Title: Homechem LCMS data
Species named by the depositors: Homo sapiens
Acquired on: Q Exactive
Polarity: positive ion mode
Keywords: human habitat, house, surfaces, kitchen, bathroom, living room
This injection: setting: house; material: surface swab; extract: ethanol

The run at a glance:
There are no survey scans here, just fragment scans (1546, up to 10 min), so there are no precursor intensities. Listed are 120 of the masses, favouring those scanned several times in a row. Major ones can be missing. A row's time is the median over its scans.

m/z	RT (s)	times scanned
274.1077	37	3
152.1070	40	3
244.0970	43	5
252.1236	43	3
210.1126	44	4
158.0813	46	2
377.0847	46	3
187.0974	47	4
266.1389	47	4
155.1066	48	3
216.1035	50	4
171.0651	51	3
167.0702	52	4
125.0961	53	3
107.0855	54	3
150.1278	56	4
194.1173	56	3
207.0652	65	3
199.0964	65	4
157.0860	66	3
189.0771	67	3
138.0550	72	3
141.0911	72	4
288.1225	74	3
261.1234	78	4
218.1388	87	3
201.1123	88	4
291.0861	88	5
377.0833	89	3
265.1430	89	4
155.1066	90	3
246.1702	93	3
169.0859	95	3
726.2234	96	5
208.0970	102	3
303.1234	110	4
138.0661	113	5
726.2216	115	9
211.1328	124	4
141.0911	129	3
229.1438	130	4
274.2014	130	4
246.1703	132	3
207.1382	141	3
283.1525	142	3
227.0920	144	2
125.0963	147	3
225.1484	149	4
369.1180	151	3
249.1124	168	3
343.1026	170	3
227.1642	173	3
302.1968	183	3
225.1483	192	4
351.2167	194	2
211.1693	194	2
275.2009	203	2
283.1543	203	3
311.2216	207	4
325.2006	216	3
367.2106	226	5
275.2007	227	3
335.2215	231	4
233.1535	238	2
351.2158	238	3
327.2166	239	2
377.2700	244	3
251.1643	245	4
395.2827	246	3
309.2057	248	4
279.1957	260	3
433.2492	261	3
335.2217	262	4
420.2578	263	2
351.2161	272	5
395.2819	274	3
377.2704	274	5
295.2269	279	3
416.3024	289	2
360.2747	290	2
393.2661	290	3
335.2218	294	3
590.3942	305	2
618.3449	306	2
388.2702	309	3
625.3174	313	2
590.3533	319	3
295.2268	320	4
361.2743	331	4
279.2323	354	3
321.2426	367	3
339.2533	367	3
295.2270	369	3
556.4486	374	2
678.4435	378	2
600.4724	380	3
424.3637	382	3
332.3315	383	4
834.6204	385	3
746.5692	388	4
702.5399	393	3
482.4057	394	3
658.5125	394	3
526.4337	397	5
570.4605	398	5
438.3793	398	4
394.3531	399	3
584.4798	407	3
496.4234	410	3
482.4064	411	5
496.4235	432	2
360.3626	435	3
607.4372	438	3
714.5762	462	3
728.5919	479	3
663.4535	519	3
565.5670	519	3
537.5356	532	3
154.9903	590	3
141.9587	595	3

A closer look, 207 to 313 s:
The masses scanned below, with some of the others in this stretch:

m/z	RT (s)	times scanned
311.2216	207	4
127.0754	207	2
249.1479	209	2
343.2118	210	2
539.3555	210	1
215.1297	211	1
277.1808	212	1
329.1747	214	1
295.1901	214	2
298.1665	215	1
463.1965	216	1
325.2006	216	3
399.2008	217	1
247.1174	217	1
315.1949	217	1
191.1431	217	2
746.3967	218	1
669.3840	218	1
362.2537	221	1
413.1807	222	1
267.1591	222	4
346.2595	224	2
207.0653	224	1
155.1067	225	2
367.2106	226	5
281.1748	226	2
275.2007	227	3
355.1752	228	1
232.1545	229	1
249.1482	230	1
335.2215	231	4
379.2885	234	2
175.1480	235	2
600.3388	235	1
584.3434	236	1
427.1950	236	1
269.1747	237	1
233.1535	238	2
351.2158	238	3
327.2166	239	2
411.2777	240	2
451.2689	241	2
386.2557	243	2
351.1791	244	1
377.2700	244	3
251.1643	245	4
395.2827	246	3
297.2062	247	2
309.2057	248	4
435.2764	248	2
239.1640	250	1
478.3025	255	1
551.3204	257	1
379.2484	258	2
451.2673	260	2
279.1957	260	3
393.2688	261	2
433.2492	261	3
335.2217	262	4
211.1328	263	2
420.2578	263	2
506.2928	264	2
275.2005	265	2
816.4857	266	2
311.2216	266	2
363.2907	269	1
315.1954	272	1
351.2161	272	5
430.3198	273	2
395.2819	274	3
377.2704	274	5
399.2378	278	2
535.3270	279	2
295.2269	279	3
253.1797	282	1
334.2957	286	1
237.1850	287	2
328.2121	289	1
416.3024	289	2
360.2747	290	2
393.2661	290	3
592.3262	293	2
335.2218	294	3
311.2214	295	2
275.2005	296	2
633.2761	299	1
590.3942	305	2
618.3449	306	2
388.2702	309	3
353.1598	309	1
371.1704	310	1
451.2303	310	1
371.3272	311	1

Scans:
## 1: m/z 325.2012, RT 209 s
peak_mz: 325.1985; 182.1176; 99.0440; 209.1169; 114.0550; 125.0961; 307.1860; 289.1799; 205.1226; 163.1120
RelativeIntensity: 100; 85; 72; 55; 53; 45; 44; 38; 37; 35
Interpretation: Neutral losses: 2 H2O to 289.1799. Small ions: 163.1120 C11H15O+, 125.0961 C8H13O+, 114.0550 C5H8NO2+, 99.0440 C5H7O2+.

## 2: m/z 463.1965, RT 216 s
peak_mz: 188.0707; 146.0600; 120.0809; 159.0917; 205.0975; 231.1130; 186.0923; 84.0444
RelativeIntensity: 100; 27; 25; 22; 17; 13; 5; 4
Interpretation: Composition C25H27N4O5+; not identified further. Confidence 0.96.
Fragment ions:
- 231.1130: C13H15N2O2+
- 205.0975: C11H13N2O2+
- 188.0707: C11H10NO2+
- 186.0923: C12H12NO+
- 159.0917: C10H11N2+
- 146.0600: C9H8NO+
- 120.0809: C8H10N+
- 84.0444: C4H6NO+

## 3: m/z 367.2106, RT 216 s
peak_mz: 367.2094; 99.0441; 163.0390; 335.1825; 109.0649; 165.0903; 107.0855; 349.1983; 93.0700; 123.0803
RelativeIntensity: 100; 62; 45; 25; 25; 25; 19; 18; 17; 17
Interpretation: Small ions: 123.0803 C8H11O+, 109.0649 C7H9O+, 107.0855 C8H11+, 99.0441 C5H7O2+, 93.0700 C7H9+.

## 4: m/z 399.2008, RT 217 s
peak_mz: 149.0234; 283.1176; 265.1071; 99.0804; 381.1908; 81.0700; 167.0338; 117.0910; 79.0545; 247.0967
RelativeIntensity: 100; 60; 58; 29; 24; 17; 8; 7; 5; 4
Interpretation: Likely formula C20H30O8 ([M+H]+, ion C20H31O8+). Confidence 0.95.
Ranked candidates for C20H30O8 [M+H]+:
- 18% bis[2,2-bis(hydroxymethyl)butyl] benzene-1,4-dicarboxylate, CCC(CO)(CO)COC(=O)c1ccc(C(=O)OCC(CC)(CO)CO)cc1
- 6% O=C(OCC(CCO)CCO)c1ccc(C(=O)OCC(CCO)CCO)cc1
- 6% bis(2,6-dihydroxyhexyl) benzene-1,4-dicarboxylate, O=C(OCC(O)CCCCO)c1ccc(C(=O)OCC(O)CCCCO)cc1
- 6% bis[2,2-bis(hydroxymethyl)butyl] benzene-1,3-dicarboxylate, CCC(CO)(CO)COC(=O)c1cccc(C(=O)OCC(CC)(CO)CO)c1
- 64% not listed
Fragment ions:
- 381.1908: C20H29O7+
- 283.1176: C14H19O6+
- 265.1071: C14H17O5+
- 167.0338: C8H7O4+
- 149.0234: C8H5O3+
- 117.0910: C6H13O2+
- 99.0804: C6H11O+
- 81.0700: C6H9+
- 79.0545: C6H7+

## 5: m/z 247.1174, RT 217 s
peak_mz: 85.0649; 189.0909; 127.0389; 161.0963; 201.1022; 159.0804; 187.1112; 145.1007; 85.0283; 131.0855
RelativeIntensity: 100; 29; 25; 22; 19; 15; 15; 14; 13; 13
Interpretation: Neutral losses: C6H10O5 to 85.0649. Small ions: 127.0389 C6H7O3+, 85.0649 C5H9O+, 85.0283 C4H5O2+. Formula candidates: C11H19O6+ 0.13.

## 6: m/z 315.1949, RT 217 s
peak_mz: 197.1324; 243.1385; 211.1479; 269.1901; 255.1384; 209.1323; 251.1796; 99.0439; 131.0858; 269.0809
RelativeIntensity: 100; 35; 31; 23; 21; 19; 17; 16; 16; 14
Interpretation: Composition C20H27O3+; not identified further. Confidence 1.00.
Fragment ions:
- 269.1901: C19H25O+
- 255.1384: C17H19O2+
- 251.1796: C19H23+
- 243.1385: C16H19O2+
- 211.1479: C16H19+
- 209.1323: C16H17+
- 197.1324: C15H17+
- 131.0858: C10H11+
- 99.0439: C5H7O2+

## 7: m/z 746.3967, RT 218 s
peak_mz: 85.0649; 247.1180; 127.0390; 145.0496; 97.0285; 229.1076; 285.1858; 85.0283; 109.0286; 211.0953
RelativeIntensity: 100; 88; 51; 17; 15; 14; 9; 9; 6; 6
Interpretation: Likely formula C36H56O15 ([M+NH4]+, ion C36H60NO15+). Confidence 0.96. Likely class: Prenol lipids.
Ranked candidates for C36H56O15 [M+NH4]+:
- 17% C=C1C2CCC3C4(C)CC(OC5OC(CO)C(O)C(OC6OC(CO)C(O)C(O)C6O)C5OC(=O)CC(C)C)CC(C(=O)O)C4CCC3(C2)C1O
- 10% C=C1C2CCC3C4(C)CC(OC5OC(CO)C(OC6OC(CO)C(O)C(O)C6O)C(O)C5OC(=O)CC(C)C)CC(C(=O)O)C4CCC3(C2)C1O
- 73% not listed
Fragment ions:
- 285.1858: C19H25O2+
- 247.1180: C11H19O6+
- 229.1076: C11H17O5+
- 145.0496: C6H9O4+
- 127.0390: C6H7O3+
- 109.0286: C6H5O2+
- 97.0285: C5H5O2+
- 85.0649: C5H9O+
- 85.0283: C4H5O2+

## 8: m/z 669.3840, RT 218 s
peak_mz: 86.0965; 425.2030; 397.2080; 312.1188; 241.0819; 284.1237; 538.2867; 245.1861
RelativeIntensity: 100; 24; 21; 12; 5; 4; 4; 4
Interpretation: Likely formula C31H52N6O10 ([M+H]+, ion C31H53N6O10+). Confidence 0.74.
Fragment ions:
- 538.2867: C25H40N5O8+
- 425.2030: C19H29N4O7+
- 312.1188: C13H18N3O6+
- 284.1237: C12H18N3O5+
- 245.1861: C12H25N2O3+
- 241.0819: C10H13N2O5+
- 86.0965: C5H12N+

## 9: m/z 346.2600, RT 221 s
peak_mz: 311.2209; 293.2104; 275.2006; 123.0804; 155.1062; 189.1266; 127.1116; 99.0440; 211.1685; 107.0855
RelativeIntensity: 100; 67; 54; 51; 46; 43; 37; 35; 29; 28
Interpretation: Tentative composition C18H36NO5+. This scan alone may not settle the call. Confidence 0.73.
Fragment ions:
- 311.2209: C18H31O4+
- 293.2104: C18H29O3+
- 275.2006: C18H27O2+
- 211.1685: C13H23O2+
- 189.1266: C13H17O+
- 155.1062: C9H15O2+
- 127.1116: C8H15O+
- 123.0804: C8H11O+
- 107.0855: C8H11+
- 99.0440: C5H7O2+

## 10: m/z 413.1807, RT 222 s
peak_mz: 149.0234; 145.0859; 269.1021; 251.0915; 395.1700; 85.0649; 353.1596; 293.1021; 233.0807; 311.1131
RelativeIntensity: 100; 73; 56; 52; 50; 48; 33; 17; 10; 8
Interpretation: Likely formula C20H28O9 ([M+H]+, ion C20H29O9+). Confidence 0.85. Likely class: Benzene and substituted derivatives.
Ranked candidates for C20H28O9 [M+H]+:
- 11% CC(=O)OCC(C)(CO)COC(=O)c1ccc(C(=O)OCC(C)(CO)CO)cc1 (in silico)
- 89% not listed
Fragment ions:
- 395.1700: C20H27O8+
- 353.1596: C18H25O7+
- 311.1131: C15H19O7+
- 293.1021: C15H17O6+
- 269.1021: C13H17O6+
- 251.0915: C13H15O5+
- 233.0807: C13H13O4+
- 149.0234: C8H5O3+
- 145.0859: C7H13O3+
- 85.0649: C5H9O+

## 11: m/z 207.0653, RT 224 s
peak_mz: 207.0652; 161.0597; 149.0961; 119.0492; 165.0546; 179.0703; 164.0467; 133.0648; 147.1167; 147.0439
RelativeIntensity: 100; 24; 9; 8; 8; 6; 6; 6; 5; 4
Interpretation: Likely formula C11H10O4 ([M+H]+, ion C11H11O4+). Confidence 0.84.
Fragment ions:
- 207.0652: C11H11O4+ (precursor)
- 179.0703: C10H11O3+
- 165.0546: C9H9O3+
- 164.0467: C9H8O3+•
- 161.0597: C10H9O2+
- 147.0439: C9H7O2+
- 133.0648: C9H9O+
- 119.0492: C8H7O+

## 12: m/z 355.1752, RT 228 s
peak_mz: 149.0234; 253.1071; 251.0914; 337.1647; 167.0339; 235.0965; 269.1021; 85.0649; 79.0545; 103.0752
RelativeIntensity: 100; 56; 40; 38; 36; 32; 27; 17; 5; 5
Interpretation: Likely formula C18H26O7 ([M+H]+, ion C18H27O7+). Confidence 0.98.
Fragment ions:
- 337.1647: C18H25O6+
- 269.1021: C13H17O6+
- 253.1071: C13H17O5+
- 251.0914: C13H15O5+
- 235.0965: C13H15O4+
- 167.0339: C8H7O4+
- 149.0234: C8H5O3+
- 103.0752: C5H11O2+
- 85.0649: C5H9O+
- 79.0545: C6H7+

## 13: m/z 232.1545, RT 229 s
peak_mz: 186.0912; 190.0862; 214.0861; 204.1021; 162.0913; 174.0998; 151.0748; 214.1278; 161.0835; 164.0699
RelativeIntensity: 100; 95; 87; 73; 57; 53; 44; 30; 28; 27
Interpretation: Composition C11H22NO4+; not identified further. This scan alone may not settle the call.

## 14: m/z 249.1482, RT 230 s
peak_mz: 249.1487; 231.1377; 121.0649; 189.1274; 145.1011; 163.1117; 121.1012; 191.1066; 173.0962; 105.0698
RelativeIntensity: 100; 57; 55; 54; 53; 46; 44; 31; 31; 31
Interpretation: Tentative composition C15H21O3+. This scan alone may not settle the call. Confidence 0.88.
Fragment ions:
- 249.1487: C15H21O3+ (precursor)
- 231.1377: C15H19O2+
- 191.1066: C12H15O2+
- 189.1274: C13H17O+
- 173.0962: C12H13O+
- 163.1117: C11H15O+
- 145.1011: C11H13+
- 121.1012: C9H13+
- 121.0649: C8H9O+
- 105.0698: C8H9+

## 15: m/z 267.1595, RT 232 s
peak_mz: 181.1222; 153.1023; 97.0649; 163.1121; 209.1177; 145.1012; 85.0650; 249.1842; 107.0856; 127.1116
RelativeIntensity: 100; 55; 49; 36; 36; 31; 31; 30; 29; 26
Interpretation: Small ions: 163.1121 C11H15O+, 145.1012 C11H13+, 127.1116 C8H15O+, 107.0856 C8H11+, 97.0649 C6H9O+, 85.0650 C5H9O+.

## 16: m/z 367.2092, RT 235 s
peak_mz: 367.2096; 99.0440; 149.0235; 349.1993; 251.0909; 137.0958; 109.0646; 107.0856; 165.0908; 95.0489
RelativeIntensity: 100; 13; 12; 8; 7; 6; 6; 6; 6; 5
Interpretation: Tentative composition C18H32NaO6+. Confidence 0.59.
Fragment ions:
- 367.2096: C18H32NaO6+ (precursor)
- 349.1993: C18H30NaO5+
- 165.0908: C10H13O2+
- 149.0235: C8H5O3+
- 137.0958: C9H13O+
- 109.0646: C7H9O+
- 107.0856: C8H11+
- 99.0440: C5H7O2+
- 95.0489: C6H7O+

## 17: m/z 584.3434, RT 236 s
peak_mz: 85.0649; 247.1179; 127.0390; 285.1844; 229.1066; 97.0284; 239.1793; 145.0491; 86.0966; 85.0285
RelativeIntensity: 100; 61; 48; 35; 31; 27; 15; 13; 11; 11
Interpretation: [M+NH4]+ of C30H46O10; a weak lead is C=C1C2CCC3C4(C)CC(OC5OC(COC(=O)CC(C)C)C(O)C(O)C5O)CC(C(=O)O)C4CCC3(C2)C1O or something close to it. Confidence 0.50.
Ranked candidates for C30H46O10 [M+NH4]+:
- 31% C=C1C2CCC3C4(C)CC(OC5OC(COC(=O)CC(C)C)C(O)C(O)C5O)CC(C(=O)O)C4CCC3(C2)C1O
- 30% C=C1C2CCC3C4(C)CC(OC5OC(CO)C(O)C(O)C5OC(=O)CC(C)C)CC(C(=O)O)C4CCC3(C2)C1O
- 39% not listed
Fragment ions:
- 285.1844: C19H25O2+
- 247.1179: C11H19O6+
- 239.1793: C18H23+
- 229.1066: C11H17O5+
- 145.0491: C6H9O4+
- 127.0390: C6H7O3+
- 97.0284: C5H5O2+
- 85.0649: C5H9O+
- 85.0285: C4H5O2+

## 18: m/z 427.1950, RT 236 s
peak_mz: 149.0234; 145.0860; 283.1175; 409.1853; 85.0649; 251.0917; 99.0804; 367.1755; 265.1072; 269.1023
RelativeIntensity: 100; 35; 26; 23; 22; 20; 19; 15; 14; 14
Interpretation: Likely formula C21H30O9 ([M+H]+, ion C21H31O9+). Confidence 0.78.
Fragment ions:
- 409.1853: C21H29O8+
- 367.1755: C19H27O7+
- 283.1175: C14H19O6+
- 269.1023: C13H17O6+
- 265.1072: C14H17O5+
- 251.0917: C13H15O5+
- 149.0234: C8H5O3+
- 145.0860: C7H13O3+
- 99.0804: C6H11O+
- 85.0649: C5H9O+

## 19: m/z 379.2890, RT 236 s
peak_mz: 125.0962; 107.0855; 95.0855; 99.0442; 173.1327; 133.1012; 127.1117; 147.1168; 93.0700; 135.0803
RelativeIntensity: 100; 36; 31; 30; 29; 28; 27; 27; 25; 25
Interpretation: Small ions: 173.1327 C13H17+, 147.1168 C11H15+, 135.0803 C9H11O+, 133.1012 C10H13+, 127.1117 C8H15O+, 125.0962 C8H13O+, 107.0855 C8H11+, 99.0442 C5H7O2+, 95.0855 C7H11+, 93.0700 C7H9+. Formula candidates: C20H43O4S+ 0.33.

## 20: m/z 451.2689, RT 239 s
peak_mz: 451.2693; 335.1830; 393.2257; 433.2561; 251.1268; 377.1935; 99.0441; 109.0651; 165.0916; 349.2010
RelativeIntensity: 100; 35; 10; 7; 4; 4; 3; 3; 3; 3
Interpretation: Small ions: 165.0916 C10H13O2+, 109.0651 C7H9O+, 99.0441 C5H7O2+. Formula candidates: C23H40NaO7+ 0.27.

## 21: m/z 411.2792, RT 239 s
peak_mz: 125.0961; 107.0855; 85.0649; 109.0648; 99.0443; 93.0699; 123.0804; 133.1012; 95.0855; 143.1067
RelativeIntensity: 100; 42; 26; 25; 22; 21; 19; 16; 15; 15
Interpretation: Small ions: 143.1067 C8H15O2+, 133.1012 C10H13+, 125.0961 C8H13O+, 123.0804 C8H11O+, 109.0648 C7H9O+, 107.0855 C8H11+, 99.0443 C5H7O2+, 95.0855 C7H11+, 93.0699 C7H9+, 85.0649 C5H9O+.

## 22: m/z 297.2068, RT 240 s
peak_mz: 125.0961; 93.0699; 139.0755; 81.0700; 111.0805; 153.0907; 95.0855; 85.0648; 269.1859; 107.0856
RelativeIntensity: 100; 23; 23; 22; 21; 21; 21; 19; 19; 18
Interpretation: Likely formula C17H28O4 ([M+H]+, ion C17H29O4+). Confidence 0.76.
Fragment ions:
- 153.0907: C9H13O2+
- 139.0755: C8H11O2+
- 125.0961: C8H13O+
- 111.0805: C7H11O+
- 107.0856: C8H11+
- 95.0855: C7H11+
- 93.0699: C7H9+
- 85.0648: C5H9O+
- 81.0700: C6H9+

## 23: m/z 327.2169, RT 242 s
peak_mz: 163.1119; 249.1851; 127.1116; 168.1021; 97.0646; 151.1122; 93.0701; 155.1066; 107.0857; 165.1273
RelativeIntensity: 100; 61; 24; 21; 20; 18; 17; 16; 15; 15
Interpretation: Likely formula C18H30O5 ([M+H]+, ion C18H31O5+). Confidence 0.85.
Fragment ions:
- 249.1851: C16H25O2+
- 165.1273: C11H17O+
- 163.1119: C11H15O+
- 155.1066: C9H15O2+
- 151.1122: C10H15O+
- 127.1116: C8H15O+
- 107.0857: C8H11+
- 97.0646: C6H9O+
- 93.0701: C7H9+

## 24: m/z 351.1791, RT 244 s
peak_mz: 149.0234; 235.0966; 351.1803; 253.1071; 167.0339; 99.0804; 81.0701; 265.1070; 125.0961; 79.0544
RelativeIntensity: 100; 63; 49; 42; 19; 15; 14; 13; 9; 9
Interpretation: Tentative composition C19H27O6+. Confidence 0.63.
Fragment ions:
- 351.1803: C19H27O6+ (precursor)
- 265.1070: C14H17O5+
- 253.1071: C13H17O5+
- 235.0966: C13H15O4+
- 167.0339: C8H7O4+
- 149.0234: C8H5O3+
- 125.0961: C8H13O+
- 99.0804: C6H11O+
- 81.0701: C6H9+
- 79.0544: C6H7+

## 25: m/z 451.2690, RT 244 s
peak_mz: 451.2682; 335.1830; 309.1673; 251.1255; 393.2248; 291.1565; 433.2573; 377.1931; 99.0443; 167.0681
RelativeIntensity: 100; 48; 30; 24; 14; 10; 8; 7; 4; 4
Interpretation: Neutral losses: H2O to 433.2573. Small ions: 99.0443 C5H7O2+. Formula candidates: C23H40NaO7+ 0.24.

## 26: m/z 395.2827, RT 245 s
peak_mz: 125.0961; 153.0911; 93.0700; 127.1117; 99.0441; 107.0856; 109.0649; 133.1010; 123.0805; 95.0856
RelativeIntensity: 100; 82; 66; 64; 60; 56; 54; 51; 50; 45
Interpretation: Small ions: 133.1010 C10H13+, 127.1117 C8H15O+, 125.0961 C8H13O+, 123.0805 C8H11O+, 109.0649 C7H9O+, 107.0856 C8H11+, 99.0441 C5H7O2+, 95.0856 C7H11+, 93.0700 C7H9+. Formula candidates: C20H43O5S+ 0.34.

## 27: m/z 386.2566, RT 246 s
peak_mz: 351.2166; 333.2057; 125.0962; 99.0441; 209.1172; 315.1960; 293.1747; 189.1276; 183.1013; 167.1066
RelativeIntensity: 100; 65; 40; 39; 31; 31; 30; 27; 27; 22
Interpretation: Small ions: 125.0962 C8H13O+, 99.0441 C5H7O2+.

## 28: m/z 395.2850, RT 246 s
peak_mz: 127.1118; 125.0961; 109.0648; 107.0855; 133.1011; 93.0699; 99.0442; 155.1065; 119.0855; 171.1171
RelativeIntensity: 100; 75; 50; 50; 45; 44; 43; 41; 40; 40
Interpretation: Small ions: 171.1171 C13H15+, 155.1065 C9H15O2+, 133.1011 C10H13+, 127.1118 C8H15O+, 125.0961 C8H13O+, 119.0855 C9H11+, 109.0648 C7H9O+, 107.0855 C8H11+, 99.0442 C5H7O2+, 93.0699 C7H9+.

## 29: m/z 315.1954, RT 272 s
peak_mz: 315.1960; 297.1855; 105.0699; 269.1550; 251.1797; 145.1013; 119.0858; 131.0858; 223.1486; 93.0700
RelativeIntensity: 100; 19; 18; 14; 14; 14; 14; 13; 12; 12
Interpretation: Composition C20H27O3+; not identified further. Confidence 1.00.
Fragment ions:
- 315.1960: C20H27O3+ (precursor)
- 297.1855: C20H25O2+
- 251.1797: C19H23+
- 223.1486: C17H19+
- 145.1013: C11H13+
- 131.0858: C10H11+
- 119.0858: C9H11+
- 105.0699: C8H9+
- 93.0700: C7H9+

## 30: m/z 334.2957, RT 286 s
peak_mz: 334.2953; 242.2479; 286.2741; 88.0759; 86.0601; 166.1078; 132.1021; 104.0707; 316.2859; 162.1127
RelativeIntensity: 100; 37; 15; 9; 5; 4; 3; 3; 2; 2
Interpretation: Likely formula C18H39NO4 ([M+H]+, ion C18H40NO4+). Confidence 0.93.
Ranked candidates for C18H39NO4 [M+H]+:
- 12% CCCCCCCCCCCC[N+]([O-])(CCO)CCOCCO (in silico)
- 11% 3-[2,3-dihydroxypropyl(dodecyl)amino]propane-1,2-diol, CCCCCCCCCCCCN(CC(O)CO)CC(O)CO
- 77% not listed
Fragment ions:
- 334.2953: C18H40NO4+ (precursor)
- 316.2859: C18H38NO3+
- 286.2741: C17H36NO2+
- 242.2479: C15H32NO+
- 166.1078: C6H16NO4+
- 162.1127: C7H16NO3+
- 132.1021: C6H14NO2+
- 104.0707: C4H10NO2+
- 88.0759: C4H10NO+
- 86.0601: C4H8NO+

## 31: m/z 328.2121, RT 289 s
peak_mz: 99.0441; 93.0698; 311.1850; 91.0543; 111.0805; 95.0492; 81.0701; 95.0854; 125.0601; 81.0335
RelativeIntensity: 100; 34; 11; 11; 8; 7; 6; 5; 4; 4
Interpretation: Composition C17H30NO5+; not identified further. Confidence 1.00.
Fragment ions:
- 311.1850: C17H27O5+
- 125.0601: C7H9O2+
- 111.0805: C7H11O+
- 99.0441: C5H7O2+
- 95.0854: C7H11+
- 95.0492: C6H7O+
- 93.0698: C7H9+
- 91.0543: C7H7+
- 81.0701: C6H9+
- 81.0335: C5H5O+

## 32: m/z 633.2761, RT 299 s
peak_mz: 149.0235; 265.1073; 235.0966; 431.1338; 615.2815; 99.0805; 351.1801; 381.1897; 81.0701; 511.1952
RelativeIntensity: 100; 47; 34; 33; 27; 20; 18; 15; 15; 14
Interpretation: Small ions: 99.0805 C6H11O+, 81.0701 C6H9+.

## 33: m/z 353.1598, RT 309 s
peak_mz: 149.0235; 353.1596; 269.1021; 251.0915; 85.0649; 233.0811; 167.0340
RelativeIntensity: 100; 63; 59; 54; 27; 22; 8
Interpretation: Composition C18H25O7+; not identified further. Confidence 0.97.
Fragment ions:
- 353.1596: C18H25O7+ (precursor)
- 269.1021: C13H17O6+
- 251.0915: C13H15O5+
- 233.0811: C13H13O4+
- 167.0340: C8H7O4+
- 149.0235: C8H5O3+
- 85.0649: C5H9O+

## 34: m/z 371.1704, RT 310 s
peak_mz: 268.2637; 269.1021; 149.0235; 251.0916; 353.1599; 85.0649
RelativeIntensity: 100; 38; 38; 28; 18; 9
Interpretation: Composition C18H27O8+; not identified further. Confidence 0.99. Likely class: Benzene and substituted derivatives.
Fragment ions:
- 353.1599: C18H25O7+
- 269.1021: C13H17O6+
- 251.0916: C13H15O5+
- 149.0235: C8H5O3+
- 85.0649: C5H9O+

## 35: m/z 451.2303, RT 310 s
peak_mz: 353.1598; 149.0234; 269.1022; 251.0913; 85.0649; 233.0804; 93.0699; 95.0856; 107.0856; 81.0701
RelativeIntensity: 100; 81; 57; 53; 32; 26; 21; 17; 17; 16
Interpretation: Small ions: 107.0856 C8H11+, 95.0856 C7H11+, 93.0699 C7H9+, 85.0649 C5H9O+, 81.0701 C6H9+. Formula candidates: C22H36NaO8+ 0.25.

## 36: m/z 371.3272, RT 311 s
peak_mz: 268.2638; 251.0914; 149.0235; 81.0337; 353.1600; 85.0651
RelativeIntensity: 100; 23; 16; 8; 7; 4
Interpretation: Composition C21H43N2O3+; not identified further. Confidence 1.00.
Fragment ions:
- 268.2638: C17H34NO+
- 85.0651: C5H9O+
- 81.0337: C5H5O+

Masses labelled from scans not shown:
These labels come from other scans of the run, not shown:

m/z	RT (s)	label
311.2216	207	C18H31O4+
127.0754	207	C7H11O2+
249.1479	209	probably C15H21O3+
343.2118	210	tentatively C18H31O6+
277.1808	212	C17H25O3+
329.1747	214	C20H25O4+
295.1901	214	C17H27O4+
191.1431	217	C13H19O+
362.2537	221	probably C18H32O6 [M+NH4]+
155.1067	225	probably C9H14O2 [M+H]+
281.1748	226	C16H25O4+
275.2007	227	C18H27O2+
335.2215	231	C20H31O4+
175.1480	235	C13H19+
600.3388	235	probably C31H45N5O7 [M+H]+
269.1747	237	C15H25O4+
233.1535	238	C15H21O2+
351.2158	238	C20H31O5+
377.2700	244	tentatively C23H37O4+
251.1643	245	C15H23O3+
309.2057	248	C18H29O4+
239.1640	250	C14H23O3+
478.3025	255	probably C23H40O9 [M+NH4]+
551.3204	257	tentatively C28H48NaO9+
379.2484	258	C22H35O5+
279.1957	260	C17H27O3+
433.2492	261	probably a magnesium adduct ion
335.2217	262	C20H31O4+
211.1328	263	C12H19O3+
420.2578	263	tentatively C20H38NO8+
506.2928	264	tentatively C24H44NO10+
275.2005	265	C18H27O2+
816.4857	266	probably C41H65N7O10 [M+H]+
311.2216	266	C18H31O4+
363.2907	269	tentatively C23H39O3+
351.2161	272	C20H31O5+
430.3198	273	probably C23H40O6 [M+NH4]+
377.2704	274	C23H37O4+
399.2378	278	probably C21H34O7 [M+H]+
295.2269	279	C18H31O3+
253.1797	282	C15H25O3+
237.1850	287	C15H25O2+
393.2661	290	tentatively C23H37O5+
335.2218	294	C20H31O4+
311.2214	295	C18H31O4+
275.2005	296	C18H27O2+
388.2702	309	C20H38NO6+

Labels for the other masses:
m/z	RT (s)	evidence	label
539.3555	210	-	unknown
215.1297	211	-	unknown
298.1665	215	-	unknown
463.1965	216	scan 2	C25H27N4O5+
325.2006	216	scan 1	unknown
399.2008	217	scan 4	probably C20H30O8 [M+H]+
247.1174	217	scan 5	unknown
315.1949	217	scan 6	C20H27O3+
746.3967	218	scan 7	probably C36H56O15 [M+NH4]+
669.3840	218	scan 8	probably C31H52N6O10 [M+H]+
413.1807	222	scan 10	probably C20H28O9 [M+H]+
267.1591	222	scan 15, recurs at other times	unknown (perhaps background, or a peak's tail)
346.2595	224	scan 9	tentatively C18H36NO5+
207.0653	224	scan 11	probably C11H10O4 [M+H]+
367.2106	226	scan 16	tentatively C18H32NaO6+
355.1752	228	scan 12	probably C18H26O7 [M+H]+
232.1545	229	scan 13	probably C11H22NO4+
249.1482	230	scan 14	tentatively C15H21O3+
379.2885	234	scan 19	unknown
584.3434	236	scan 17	tentatively C=C1C2CCC3C4(C)CC(OC5OC(COC(=O)CC(C)C)C(O)C(O)C5O)CC(C(=O)O)C4CCC3(C2)C1O or an isomer, C30H46O10 [M+NH4]+
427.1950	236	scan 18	probably C21H30O9 [M+H]+
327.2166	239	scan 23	probably C18H30O5 [M+H]+
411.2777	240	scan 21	unknown
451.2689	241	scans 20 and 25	unknown
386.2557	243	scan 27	unknown
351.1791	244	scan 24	tentatively C19H27O6+
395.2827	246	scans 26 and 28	unknown
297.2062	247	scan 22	probably C17H28O4 [M+H]+
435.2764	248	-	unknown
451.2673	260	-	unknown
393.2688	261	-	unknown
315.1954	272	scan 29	C20H27O3+
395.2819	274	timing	probably [M+H-H2O]+ of the molecule that gives 430.3198 (C23H40O6)
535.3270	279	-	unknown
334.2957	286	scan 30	probably C18H39NO4 [M+H]+
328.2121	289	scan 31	C17H30NO5+
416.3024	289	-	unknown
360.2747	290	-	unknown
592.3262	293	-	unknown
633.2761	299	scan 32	unknown
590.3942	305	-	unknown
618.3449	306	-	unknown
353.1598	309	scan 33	C18H25O7+
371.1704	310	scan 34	C18H27O8+
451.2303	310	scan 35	unknown
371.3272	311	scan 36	C21H43N2O3+

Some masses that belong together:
- At 273 s, 2 masses probably come from one molecule, C23H40O6: 430.3198 [M+NH4]+ and 395.2819 [M+H-H2O]+.